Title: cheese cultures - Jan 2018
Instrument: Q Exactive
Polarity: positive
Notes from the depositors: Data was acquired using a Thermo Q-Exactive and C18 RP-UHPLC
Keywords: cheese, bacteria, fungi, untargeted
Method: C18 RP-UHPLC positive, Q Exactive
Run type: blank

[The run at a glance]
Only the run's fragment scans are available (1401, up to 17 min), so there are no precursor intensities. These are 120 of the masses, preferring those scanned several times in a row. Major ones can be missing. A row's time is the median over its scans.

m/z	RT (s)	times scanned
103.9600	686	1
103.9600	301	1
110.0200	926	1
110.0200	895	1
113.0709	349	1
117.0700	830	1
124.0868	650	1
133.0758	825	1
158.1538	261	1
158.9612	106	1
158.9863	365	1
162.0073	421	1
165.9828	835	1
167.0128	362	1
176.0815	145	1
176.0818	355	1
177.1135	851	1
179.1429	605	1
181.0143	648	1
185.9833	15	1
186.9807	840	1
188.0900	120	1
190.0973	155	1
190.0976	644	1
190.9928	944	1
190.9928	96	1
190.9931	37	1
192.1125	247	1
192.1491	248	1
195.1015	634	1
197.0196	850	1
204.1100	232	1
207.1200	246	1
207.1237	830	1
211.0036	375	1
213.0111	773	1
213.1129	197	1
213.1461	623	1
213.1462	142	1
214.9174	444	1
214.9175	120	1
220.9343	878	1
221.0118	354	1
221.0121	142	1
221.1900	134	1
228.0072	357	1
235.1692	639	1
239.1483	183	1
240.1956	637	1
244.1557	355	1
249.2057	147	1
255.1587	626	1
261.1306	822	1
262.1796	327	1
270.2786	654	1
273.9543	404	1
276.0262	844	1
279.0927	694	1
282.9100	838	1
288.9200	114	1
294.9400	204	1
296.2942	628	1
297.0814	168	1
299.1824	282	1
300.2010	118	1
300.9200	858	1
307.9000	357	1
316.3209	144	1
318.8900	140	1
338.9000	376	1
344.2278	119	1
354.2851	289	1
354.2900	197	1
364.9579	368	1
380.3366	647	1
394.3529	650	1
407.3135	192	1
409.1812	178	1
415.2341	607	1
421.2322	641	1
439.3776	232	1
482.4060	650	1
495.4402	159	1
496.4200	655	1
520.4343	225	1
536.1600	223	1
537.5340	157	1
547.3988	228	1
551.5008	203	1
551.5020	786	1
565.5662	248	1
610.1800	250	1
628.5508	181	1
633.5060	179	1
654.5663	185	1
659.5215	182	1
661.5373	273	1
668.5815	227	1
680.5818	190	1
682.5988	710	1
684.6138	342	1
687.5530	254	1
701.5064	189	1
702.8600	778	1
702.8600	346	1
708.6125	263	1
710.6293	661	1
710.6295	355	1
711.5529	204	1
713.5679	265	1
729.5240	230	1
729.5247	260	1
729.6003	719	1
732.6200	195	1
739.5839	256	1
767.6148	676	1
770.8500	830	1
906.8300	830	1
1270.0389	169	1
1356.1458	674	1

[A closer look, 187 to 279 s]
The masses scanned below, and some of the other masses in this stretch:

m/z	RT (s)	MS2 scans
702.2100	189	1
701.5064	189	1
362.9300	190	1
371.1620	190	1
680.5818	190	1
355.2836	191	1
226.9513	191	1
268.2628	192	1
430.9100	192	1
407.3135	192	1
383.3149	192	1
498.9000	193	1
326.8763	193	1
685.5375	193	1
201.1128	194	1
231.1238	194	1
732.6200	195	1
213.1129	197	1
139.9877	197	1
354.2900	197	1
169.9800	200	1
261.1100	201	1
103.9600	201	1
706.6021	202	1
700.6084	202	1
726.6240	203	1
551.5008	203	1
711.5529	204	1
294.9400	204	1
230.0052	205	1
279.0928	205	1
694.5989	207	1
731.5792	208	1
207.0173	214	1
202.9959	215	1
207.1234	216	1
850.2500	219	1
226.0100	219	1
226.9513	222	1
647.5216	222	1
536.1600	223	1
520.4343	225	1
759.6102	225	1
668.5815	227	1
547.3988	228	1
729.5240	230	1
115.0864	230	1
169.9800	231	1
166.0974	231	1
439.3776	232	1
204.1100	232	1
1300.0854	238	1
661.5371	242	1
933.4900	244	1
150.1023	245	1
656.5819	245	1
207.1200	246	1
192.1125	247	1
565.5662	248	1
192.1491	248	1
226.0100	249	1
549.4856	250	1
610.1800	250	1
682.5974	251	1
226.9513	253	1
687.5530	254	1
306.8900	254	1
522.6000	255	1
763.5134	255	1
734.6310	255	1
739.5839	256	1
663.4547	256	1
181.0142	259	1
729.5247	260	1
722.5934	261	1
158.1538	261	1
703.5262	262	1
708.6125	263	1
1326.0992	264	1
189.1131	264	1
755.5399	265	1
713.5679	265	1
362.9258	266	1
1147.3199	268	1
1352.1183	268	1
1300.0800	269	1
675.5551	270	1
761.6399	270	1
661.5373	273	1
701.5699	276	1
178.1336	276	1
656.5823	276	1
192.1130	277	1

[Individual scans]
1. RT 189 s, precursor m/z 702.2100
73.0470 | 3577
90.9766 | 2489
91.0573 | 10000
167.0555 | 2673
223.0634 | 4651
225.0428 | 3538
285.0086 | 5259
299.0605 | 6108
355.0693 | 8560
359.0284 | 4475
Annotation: Reads as siloxane background ion. (p = 0.95)

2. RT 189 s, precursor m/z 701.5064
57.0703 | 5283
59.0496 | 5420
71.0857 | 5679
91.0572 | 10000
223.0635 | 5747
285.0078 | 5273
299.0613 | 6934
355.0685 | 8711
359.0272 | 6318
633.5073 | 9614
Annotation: Ion formula probably C41H74KO6+. Another ion of the same compound would help confirm this.

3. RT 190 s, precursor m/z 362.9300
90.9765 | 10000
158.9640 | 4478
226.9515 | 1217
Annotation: Reads as salt cluster ion. (p = 0.94)

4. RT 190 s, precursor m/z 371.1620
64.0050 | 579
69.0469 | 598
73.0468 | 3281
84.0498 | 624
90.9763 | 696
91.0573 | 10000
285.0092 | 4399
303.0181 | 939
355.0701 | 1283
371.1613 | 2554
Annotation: Reads as siloxane background ion. (p = 0.95)

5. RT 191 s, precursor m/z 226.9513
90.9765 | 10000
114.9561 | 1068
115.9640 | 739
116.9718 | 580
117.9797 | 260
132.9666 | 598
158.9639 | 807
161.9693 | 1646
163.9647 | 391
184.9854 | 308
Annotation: Reads as salt cluster ion. (p = 0.80)

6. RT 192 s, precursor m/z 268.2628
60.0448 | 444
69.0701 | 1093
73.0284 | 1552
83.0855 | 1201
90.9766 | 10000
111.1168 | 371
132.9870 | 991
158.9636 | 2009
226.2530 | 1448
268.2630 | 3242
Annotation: Ion formula probably C17H34NO+. The call may need more than this one scan. Some main peaks are unassigned, so the spectrum may be mixed.

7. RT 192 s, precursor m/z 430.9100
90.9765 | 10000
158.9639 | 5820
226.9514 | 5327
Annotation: Reads as salt cluster ion. (p = 0.80)

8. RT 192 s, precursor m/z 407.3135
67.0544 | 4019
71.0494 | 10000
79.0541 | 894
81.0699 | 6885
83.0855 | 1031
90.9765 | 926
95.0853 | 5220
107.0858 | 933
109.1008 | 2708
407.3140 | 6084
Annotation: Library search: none. Tentative formulas, best first: C25H43O4+ 0.30. Small ions: 109.1008 C8H13+, 107.0858 C8H11+, 95.0853 C7H11+, 83.0855 C6H11+, 81.0699 C6H9+, 79.0541 C6H7+, 67.0544 C5H7+.

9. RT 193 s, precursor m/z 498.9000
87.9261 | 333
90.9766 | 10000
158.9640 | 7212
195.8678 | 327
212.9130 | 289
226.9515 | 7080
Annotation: Reads as salt cluster ion. (p = 0.96)

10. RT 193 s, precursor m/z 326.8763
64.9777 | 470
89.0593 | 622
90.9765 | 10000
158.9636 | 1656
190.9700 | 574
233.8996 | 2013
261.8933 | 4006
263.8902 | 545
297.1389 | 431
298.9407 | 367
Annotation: Reads as inorganic or metal-containing ion. (p = 0.80)

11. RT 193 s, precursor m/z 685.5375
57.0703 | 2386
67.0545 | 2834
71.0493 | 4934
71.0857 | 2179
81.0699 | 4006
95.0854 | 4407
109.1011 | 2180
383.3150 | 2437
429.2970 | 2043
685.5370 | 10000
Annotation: Ion C41H74NaO6+, likely [M+Na]+ of C41H74O6; structure open. (p = 1.00). Class: Glycerolipids.
Assigned peaks: 685.5370: C41H74NaO6+ precursor; 429.2970: C25H42NaO4+; 109.1011: C8H13+; 95.0854: C7H11+; 81.0699: C6H9+; 71.0857: C5H11+; 71.0493: C4H7O+; 67.0545: C5H7+; 57.0703: C4H9+

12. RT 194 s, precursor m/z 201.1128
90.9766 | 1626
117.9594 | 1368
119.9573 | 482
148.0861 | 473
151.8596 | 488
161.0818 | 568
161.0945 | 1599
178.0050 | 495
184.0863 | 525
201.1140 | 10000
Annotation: The ion is C11H13N4+. A better scan would help confirm this.

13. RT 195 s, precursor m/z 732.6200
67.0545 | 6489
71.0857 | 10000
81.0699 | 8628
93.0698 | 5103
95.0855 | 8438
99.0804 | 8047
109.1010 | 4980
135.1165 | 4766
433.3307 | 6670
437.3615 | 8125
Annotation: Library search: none. No formula scored well. Small ions: 135.1165 C10H15+, 109.1010 C8H13+, 95.0855 C7H11+, 93.0698 C7H9+, 81.0699 C6H9+, 71.0857 C5H11+, 67.0545 C5H7+.

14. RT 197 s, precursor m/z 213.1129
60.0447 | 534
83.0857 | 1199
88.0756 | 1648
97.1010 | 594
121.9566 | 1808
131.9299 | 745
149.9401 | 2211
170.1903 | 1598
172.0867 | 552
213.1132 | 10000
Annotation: Ion formula probably C12H13N4+. Another ion of the same compound would help confirm this.

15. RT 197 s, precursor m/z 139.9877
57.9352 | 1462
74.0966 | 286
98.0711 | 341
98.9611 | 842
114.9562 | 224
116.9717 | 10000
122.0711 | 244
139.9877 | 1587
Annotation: Likely nickel adduct ion: NiC4H6N2+. (p = 0.60)

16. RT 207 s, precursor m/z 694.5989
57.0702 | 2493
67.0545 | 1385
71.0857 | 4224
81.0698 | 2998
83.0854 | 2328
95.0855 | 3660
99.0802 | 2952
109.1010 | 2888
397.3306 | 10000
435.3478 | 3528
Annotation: triacylglycerol; TG 39:2; C42H76O6; [M+NH4]+. Sum composition; the individual chains are not resolved.
Assigned peaks: 435.3478: C27H47O4+; 397.3306: C24H45O4+; 109.1010: C8H13+; 99.0802: C6H11O+; 95.0855: C7H11+; 83.0854: C6H11+; 81.0698: C6H9+; 71.0857: C5H11+; 67.0545: C5H7+; 57.0702: C4H9+

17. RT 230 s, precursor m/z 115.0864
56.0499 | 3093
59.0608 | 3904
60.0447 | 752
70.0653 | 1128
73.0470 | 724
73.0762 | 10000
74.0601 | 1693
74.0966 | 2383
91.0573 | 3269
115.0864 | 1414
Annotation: Ion C5H11N2O+, likely [M+H]+ of C5H10N2O; structure open. (p = 0.96).
Assigned peaks: 115.0864: C5H11N2O+ precursor; 74.0601: C3H8NO+ loss of C2H3N; 73.0762: C3H9N2+ loss of C2H2O; 70.0653: C4H8N+ loss of CH3NO; 60.0447: C2H6NO+ loss of C3H5N; 59.0608: C2H7N2+ loss of C3H4O; 56.0499: C3H6N+ loss of C2H5NO

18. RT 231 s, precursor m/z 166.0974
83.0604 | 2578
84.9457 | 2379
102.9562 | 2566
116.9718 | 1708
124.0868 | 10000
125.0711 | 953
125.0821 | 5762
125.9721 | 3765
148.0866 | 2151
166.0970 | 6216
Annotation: Ion C8H12N3O+, likely [M+H]+ of C8H11N3O; structure open. (p = 0.90).
Assigned peaks: 166.0970: C8H12N3O+ precursor; 148.0866: C8H10N3+ loss of H2O; 125.0711: C6H9N2O+ loss of C2H3N; 124.0868: C6H10N3+ loss of C2H2O; 83.0604: C4H7N2+ loss of C4H5NO
Structure candidates for C8H11N3O [M+H]+, most likely first: N-(4,6-dimethylpyrimidin-2-yl)acetamide, CC(=O)Nc1nc(C)cc(C)n1, p=8%; N-(2,6-dimethylpyrimidin-4-yl)acetamide, CC(=O)Nc1cc(C)nc(C)n1 (in silico), p=4%; 1-(4,6-dimethyl-1,3,5-triazin-2-yl)propan-2-one, CC(=O)Cc1nc(C)nc(C)n1, p=4%; something else, p=84%

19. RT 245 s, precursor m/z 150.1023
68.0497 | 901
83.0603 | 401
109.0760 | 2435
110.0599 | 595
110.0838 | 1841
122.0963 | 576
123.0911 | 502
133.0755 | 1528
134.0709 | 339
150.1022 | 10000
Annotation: The ion is C8H12N3+. (p = 1.00).
Assigned peaks: 150.1022: C8H12N3+ precursor; 134.0709: C7H8N3+ loss of CH4; 133.0755: C8H9N2+ loss of NH3; 123.0911: C7H11N2+ loss of HCN; 109.0760: C6H9N2+ loss of C2H3N; 83.0603: C4H7N2+ loss of C4H5N; 68.0497: C4H6N+ loss of C4H6N2

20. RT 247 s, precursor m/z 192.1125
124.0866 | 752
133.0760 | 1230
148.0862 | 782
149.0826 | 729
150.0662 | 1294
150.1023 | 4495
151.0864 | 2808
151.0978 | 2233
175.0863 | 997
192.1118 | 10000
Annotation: The ion is C10H14N3O+. (p = 0.98).
Assigned peaks: 192.1118: C10H14N3O+ precursor; 175.0863: C10H11N2O+ loss of NH3; 151.0864: C8H11N2O+ loss of C2H3N; 150.1023: C8H12N3+ loss of C2H2O; 150.0662: C7H8N3O+ loss of C3H6; 148.0862: C8H10N3+ loss of C2H4O; 133.0760: C8H9N2+ loss of C2H5NO; 124.0866: C6H10N3+ loss of C4H4O

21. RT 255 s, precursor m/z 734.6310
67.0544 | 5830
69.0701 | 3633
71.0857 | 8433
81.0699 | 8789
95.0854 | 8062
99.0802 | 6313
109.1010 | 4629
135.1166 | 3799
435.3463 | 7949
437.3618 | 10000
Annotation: [M+NH4]+ of TG 42:3, C45H80O6 (rule-based lipid annotation). Sum composition; the individual chains are not resolved.
Assigned peaks: 437.3618: C27H49O4+; 435.3463: C27H47O4+; 135.1166: C10H15+; 109.1010: C8H13+; 99.0802: C6H11O+; 95.0854: C7H11+; 81.0699: C6H9+; 71.0857: C5H11+; 69.0701: C5H9+; 67.0544: C5H7+

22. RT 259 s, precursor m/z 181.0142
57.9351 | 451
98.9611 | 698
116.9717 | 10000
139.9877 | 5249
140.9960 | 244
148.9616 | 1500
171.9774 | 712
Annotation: Reads as inorganic or metal-containing ion. (p = 0.80)

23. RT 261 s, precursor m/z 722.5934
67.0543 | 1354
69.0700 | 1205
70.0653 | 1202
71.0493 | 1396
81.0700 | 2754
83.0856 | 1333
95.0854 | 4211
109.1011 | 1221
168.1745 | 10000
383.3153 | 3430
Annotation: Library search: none. Tentative formulas, best first: C43H80NO7+ 0.22. Small ions: 168.1745 C11H22N+, 109.1011 C8H13+, 95.0854 C7H11+, 83.0856 C6H11+, 81.0700 C6H9+, 70.0653 C4H8N+, 69.0700 C5H9+, 67.0543 C5H7+.

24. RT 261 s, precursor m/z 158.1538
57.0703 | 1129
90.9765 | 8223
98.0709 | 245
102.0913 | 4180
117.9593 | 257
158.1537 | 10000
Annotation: Ion C9H20NO+, likely [M+H]+ of C9H19NO; structure open.

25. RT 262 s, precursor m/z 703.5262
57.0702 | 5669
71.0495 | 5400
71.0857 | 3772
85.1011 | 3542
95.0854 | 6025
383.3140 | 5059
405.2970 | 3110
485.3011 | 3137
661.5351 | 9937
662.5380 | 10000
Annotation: The ion is C41H76KO6+. (p = 0.93). Class: Glycerolipids. Another ion of the same compound would help confirm this.
Assigned peaks: 405.2970: C25H41O4+; 383.3140: C23H43O4+; 95.0854: C7H11+; 85.1011: C6H13+; 71.0857: C5H11+; 71.0495: C4H7O+; 57.0702: C4H9+

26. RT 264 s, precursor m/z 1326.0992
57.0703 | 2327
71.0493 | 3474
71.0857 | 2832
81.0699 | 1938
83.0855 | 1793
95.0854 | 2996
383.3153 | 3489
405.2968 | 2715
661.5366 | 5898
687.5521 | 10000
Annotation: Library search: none. No formula scored well. Small ions: 95.0854 C7H11+, 83.0855 C6H11+, 81.0699 C6H9+, 71.0857 C5H11+, 57.0703 C4H9+.

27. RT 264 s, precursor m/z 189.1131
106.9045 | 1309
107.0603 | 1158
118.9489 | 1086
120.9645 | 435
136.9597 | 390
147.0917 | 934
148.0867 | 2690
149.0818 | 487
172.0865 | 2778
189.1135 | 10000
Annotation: The ion is C10H13N4+. (p = 0.93).
Assigned peaks: 189.1135: C10H13N4+ precursor; 172.0865: C10H10N3+ loss of NH3; 149.0818: C7H9N4+ loss of C3H4; 148.0867: C8H10N3+ loss of C2H3N; 147.0917: C9H11N2+ loss of CH2N2; 107.0603: C6H7N2+ loss of C4H6N2

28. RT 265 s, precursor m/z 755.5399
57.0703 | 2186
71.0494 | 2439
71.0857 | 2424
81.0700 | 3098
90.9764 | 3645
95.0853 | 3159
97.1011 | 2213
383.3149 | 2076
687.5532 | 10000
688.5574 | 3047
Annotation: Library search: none. No formula scored well. Small ions: 97.1011 C7H13+, 95.0853 C7H11+, 81.0700 C6H9+, 71.0857 C5H11+, 57.0703 C4H9+.

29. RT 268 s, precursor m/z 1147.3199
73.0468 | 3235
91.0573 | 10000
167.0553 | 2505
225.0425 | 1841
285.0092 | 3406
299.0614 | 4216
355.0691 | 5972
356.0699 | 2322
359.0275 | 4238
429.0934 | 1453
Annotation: Reads as siloxane background ion. (p = 0.95)

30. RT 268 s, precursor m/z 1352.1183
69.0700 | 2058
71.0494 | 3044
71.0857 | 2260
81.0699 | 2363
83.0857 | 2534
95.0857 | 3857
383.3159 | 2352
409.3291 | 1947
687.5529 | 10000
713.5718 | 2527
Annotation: The ion is C82H152NaO12+. (p = 0.98). Class: Glycerolipids. Another ion of the same compound would help confirm this.
Assigned peaks: 95.0857: C7H11+; 83.0857: C6H11+; 81.0699: C6H9+; 71.0857: C5H11+; 71.0494: C4H7O+; 69.0700: C5H9+

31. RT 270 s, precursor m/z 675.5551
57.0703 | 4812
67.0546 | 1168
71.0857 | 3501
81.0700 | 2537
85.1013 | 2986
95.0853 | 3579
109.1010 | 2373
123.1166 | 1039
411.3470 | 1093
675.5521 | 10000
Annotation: Ion formula probably C40H76NaO6+.
Assigned peaks: 675.5521: C40H76NaO6+ precursor; 123.1166: C9H15+; 109.1010: C8H13+; 95.0853: C7H11+; 85.1013: C6H13+; 81.0700: C6H9+; 71.0857: C5H11+; 67.0546: C5H7+; 57.0703: C4H9+

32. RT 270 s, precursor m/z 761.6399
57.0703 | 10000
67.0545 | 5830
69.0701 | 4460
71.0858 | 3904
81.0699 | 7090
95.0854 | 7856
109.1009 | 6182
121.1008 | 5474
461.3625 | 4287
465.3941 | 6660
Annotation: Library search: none. No formula scored well. Small ions: 121.1008 C9H13+, 109.1009 C8H13+, 95.0854 C7H11+, 81.0699 C6H9+, 71.0858 C5H11+, 69.0701 C5H9+, 67.0545 C5H7+, 57.0703 C4H9+.

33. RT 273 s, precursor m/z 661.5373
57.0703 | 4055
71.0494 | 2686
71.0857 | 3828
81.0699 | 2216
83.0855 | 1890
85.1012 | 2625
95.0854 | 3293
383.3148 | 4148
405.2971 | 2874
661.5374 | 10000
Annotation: Ion C39H74NaO6+, likely [M+Na]+ of C39H74O6; structure open. (p = 0.97).
Assigned peaks: 661.5374: C39H74NaO6+ precursor; 405.2971: C23H42NaO4+; 95.0854: C7H11+; 85.1012: C6H13+; 83.0855: C6H11+; 81.0699: C6H9+; 71.0857: C5H11+; 71.0494: C4H7O+; 57.0703: C4H9+

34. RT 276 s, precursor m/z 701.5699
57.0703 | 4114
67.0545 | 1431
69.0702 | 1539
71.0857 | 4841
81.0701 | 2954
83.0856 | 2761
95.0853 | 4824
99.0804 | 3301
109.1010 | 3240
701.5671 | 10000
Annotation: Ion formula probably C42H78NaO6+.
Assigned peaks: 701.5671: C42H78NaO6+ precursor; 109.1010: C8H13+; 99.0804: C6H11O+; 95.0853: C7H11+; 83.0856: C6H11+; 81.0701: C6H9+; 71.0857: C5H11+; 69.0702: C5H9+; 67.0545: C5H7+; 57.0703: C4H9+

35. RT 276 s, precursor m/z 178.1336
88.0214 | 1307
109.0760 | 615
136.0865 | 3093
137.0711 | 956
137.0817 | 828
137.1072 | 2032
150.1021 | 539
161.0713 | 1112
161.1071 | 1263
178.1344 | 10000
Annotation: Ion formula probably C10H16N3+. (p = 0.78).
Assigned peaks: 178.1344: C10H16N3+ precursor; 161.1071: C10H13N2+ loss of NH3; 150.1021: C8H12N3+ loss of C2H4; 137.1072: C8H13N2+ loss of C2H3N; 136.0865: C7H10N3+ loss of C3H6; 109.0760: C6H9N2+ loss of C4H7N

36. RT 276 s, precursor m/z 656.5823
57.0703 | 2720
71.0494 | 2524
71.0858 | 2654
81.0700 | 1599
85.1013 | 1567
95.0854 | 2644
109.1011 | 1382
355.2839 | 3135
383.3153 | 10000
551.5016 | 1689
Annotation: Comes out with scan 33, and the two masses fit one molecule, C39H74O6, as [M+Na]+ there and [M+NH4]+ here. The ion is then C39H78NO6+.
Assigned peaks: 551.5016: C35H67O4+ loss of C4H11NO2; 383.3153: C23H43O4+; 355.2839: C21H39O4+; 109.1011: C8H13+; 95.0854: C7H11+; 85.1013: C6H13+; 81.0700: C6H9+; 71.0858: C5H11+; 71.0494: C4H7O+; 57.0703: C4H9+

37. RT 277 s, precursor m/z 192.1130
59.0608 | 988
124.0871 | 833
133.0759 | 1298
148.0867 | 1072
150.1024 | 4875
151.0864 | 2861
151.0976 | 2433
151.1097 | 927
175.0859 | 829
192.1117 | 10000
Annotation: The ion is C10H14N3O+. (p = 0.98).
Assigned peaks: 192.1117: C10H14N3O+ precursor; 175.0859: C10H11N2O+ loss of NH3; 151.0864: C8H11N2O+ loss of C2H3N; 150.1024: C8H12N3+ loss of C2H2O; 148.0867: C8H10N3+ loss of C2H4O; 133.0759: C8H9N2+ loss of C2H5NO; 124.0871: C6H10N3+ loss of C4H4O; 59.0608: C2H7N2+ loss of C8H7NO

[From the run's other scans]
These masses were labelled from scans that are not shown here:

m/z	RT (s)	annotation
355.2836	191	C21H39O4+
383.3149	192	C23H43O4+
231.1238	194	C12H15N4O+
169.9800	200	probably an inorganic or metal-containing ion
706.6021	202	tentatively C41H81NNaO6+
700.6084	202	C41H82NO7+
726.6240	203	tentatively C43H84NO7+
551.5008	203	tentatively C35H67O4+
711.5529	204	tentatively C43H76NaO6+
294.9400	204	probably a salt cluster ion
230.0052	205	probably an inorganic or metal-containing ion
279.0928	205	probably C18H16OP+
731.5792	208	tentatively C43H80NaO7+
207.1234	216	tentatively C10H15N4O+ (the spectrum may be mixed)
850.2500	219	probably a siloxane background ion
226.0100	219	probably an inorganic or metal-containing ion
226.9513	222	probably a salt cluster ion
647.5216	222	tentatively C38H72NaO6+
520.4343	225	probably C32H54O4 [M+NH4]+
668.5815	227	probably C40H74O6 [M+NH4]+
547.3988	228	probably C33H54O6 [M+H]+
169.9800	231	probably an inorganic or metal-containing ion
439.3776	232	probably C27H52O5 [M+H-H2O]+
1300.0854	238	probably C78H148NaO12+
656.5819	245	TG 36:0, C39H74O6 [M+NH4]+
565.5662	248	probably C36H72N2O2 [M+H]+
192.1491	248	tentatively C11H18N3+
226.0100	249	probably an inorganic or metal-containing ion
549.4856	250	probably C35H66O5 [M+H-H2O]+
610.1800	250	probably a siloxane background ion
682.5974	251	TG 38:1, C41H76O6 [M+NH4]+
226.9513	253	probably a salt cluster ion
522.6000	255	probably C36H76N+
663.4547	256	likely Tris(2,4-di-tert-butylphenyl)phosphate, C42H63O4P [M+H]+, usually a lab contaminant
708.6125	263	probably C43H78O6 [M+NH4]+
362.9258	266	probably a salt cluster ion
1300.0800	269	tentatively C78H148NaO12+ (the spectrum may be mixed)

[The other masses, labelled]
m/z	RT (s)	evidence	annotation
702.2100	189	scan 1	probably a siloxane background ion
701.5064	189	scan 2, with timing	probably [M+K]+ of the molecule that gives 685.5375 (C41H74O6)
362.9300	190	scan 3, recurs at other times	probably a salt cluster ion (perhaps background, or a peak's tail)
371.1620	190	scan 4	probably a siloxane background ion
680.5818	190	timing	probably [M+NH4]+ of the molecule that gives 685.5375 (C41H74O6)
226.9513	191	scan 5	probably a salt cluster ion
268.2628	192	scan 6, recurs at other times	tentatively C17H34NO+ (the spectrum may be mixed) (perhaps background, or a peak's tail)
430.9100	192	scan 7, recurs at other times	probably a salt cluster ion (perhaps background, or a peak's tail)
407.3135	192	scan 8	unassigned
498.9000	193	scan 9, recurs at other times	probably a salt cluster ion (perhaps background, or a peak's tail)
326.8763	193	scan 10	probably an inorganic or metal-containing ion
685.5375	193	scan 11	probably C41H74O6 [M+Na]+
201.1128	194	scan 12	probably C11H13N4+
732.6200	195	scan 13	unassigned
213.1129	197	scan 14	tentatively C12H13N4+
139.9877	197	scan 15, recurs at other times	probably a nickel adduct ion (perhaps background, or a peak's tail)
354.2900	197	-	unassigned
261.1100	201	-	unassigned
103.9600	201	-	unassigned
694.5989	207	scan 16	TG 39:2, C42H76O6 [M+NH4]+
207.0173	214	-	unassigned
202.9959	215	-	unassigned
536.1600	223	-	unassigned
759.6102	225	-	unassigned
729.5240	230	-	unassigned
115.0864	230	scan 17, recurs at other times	probably C5H10N2O [M+H]+ (perhaps background, or a peak's tail)
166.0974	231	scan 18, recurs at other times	probably C8H11N3O [M+H]+ (perhaps background, or a peak's tail)
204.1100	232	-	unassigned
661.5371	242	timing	probably [M+Na]+ of the molecule that gives 656.5819 (TG 36:0)
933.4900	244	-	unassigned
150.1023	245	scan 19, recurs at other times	C8H12N3+ (perhaps background, or a peak's tail)
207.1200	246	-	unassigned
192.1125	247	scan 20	C10H14N3O+
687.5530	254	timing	probably [M+Na]+ of the molecule that gives 682.5974 (TG 38:1)
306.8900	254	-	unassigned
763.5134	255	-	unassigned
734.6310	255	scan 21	TG 42:3, C45H80O6 [M+NH4]+
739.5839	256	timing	probably [M+Na]+ of the molecule that gives 734.6310 (TG 42:3)
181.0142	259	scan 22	probably an inorganic or metal-containing ion
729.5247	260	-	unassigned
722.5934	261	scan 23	unassigned
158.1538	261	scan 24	probably C9H19NO [M+H]+
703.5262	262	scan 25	probably C41H76KO6+
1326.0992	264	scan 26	unassigned
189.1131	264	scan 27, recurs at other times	C10H13N4+ (perhaps background, or a peak's tail)
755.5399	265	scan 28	unassigned
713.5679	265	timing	probably [M+Na]+ of the molecule that gives 708.6125 (C43H78O6)
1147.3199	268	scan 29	probably a siloxane background ion
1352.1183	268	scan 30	probably C82H152NaO12+
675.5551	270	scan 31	tentatively C40H76NaO6+
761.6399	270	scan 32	unassigned
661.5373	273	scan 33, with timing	probably [M+Na]+ of the molecule that gives 656.5823 (C39H74O6)
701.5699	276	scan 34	tentatively C42H78NaO6+
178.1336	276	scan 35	tentatively C10H16N3+
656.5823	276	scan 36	probably C39H74O6 [M+NH4]+
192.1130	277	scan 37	C10H14N3O+

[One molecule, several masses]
- At 193 s, 3 masses probably come from one molecule, C41H74O6: 685.5375 [M+Na]+, 680.5818 [M+NH4]+ and 701.5064 [M+K]+.
- At 245 s, 2 masses probably come from one molecule, TG 36:0 (C39H74O6): 656.5819 [M+NH4]+ and 661.5371 [M+Na]+.
- At 251 s, 2 masses probably come from one molecule, TG 38:1 (C41H76O6): 682.5974 [M+NH4]+ and 687.5530 [M+Na]+.
- At 255 s, 2 masses probably come from one molecule, TG 42:3 (C45H80O6): 734.6310 [M+NH4]+ and 739.5839 [M+Na]+.
- At 263 s, 2 masses probably come from one molecule, C43H78O6: 708.6125 [M+NH4]+ and 713.5679 [M+Na]+.
- At 276 s, 2 masses probably come from one molecule, C39H74O6: 656.5823 [M+NH4]+ and 661.5373 [M+Na]+.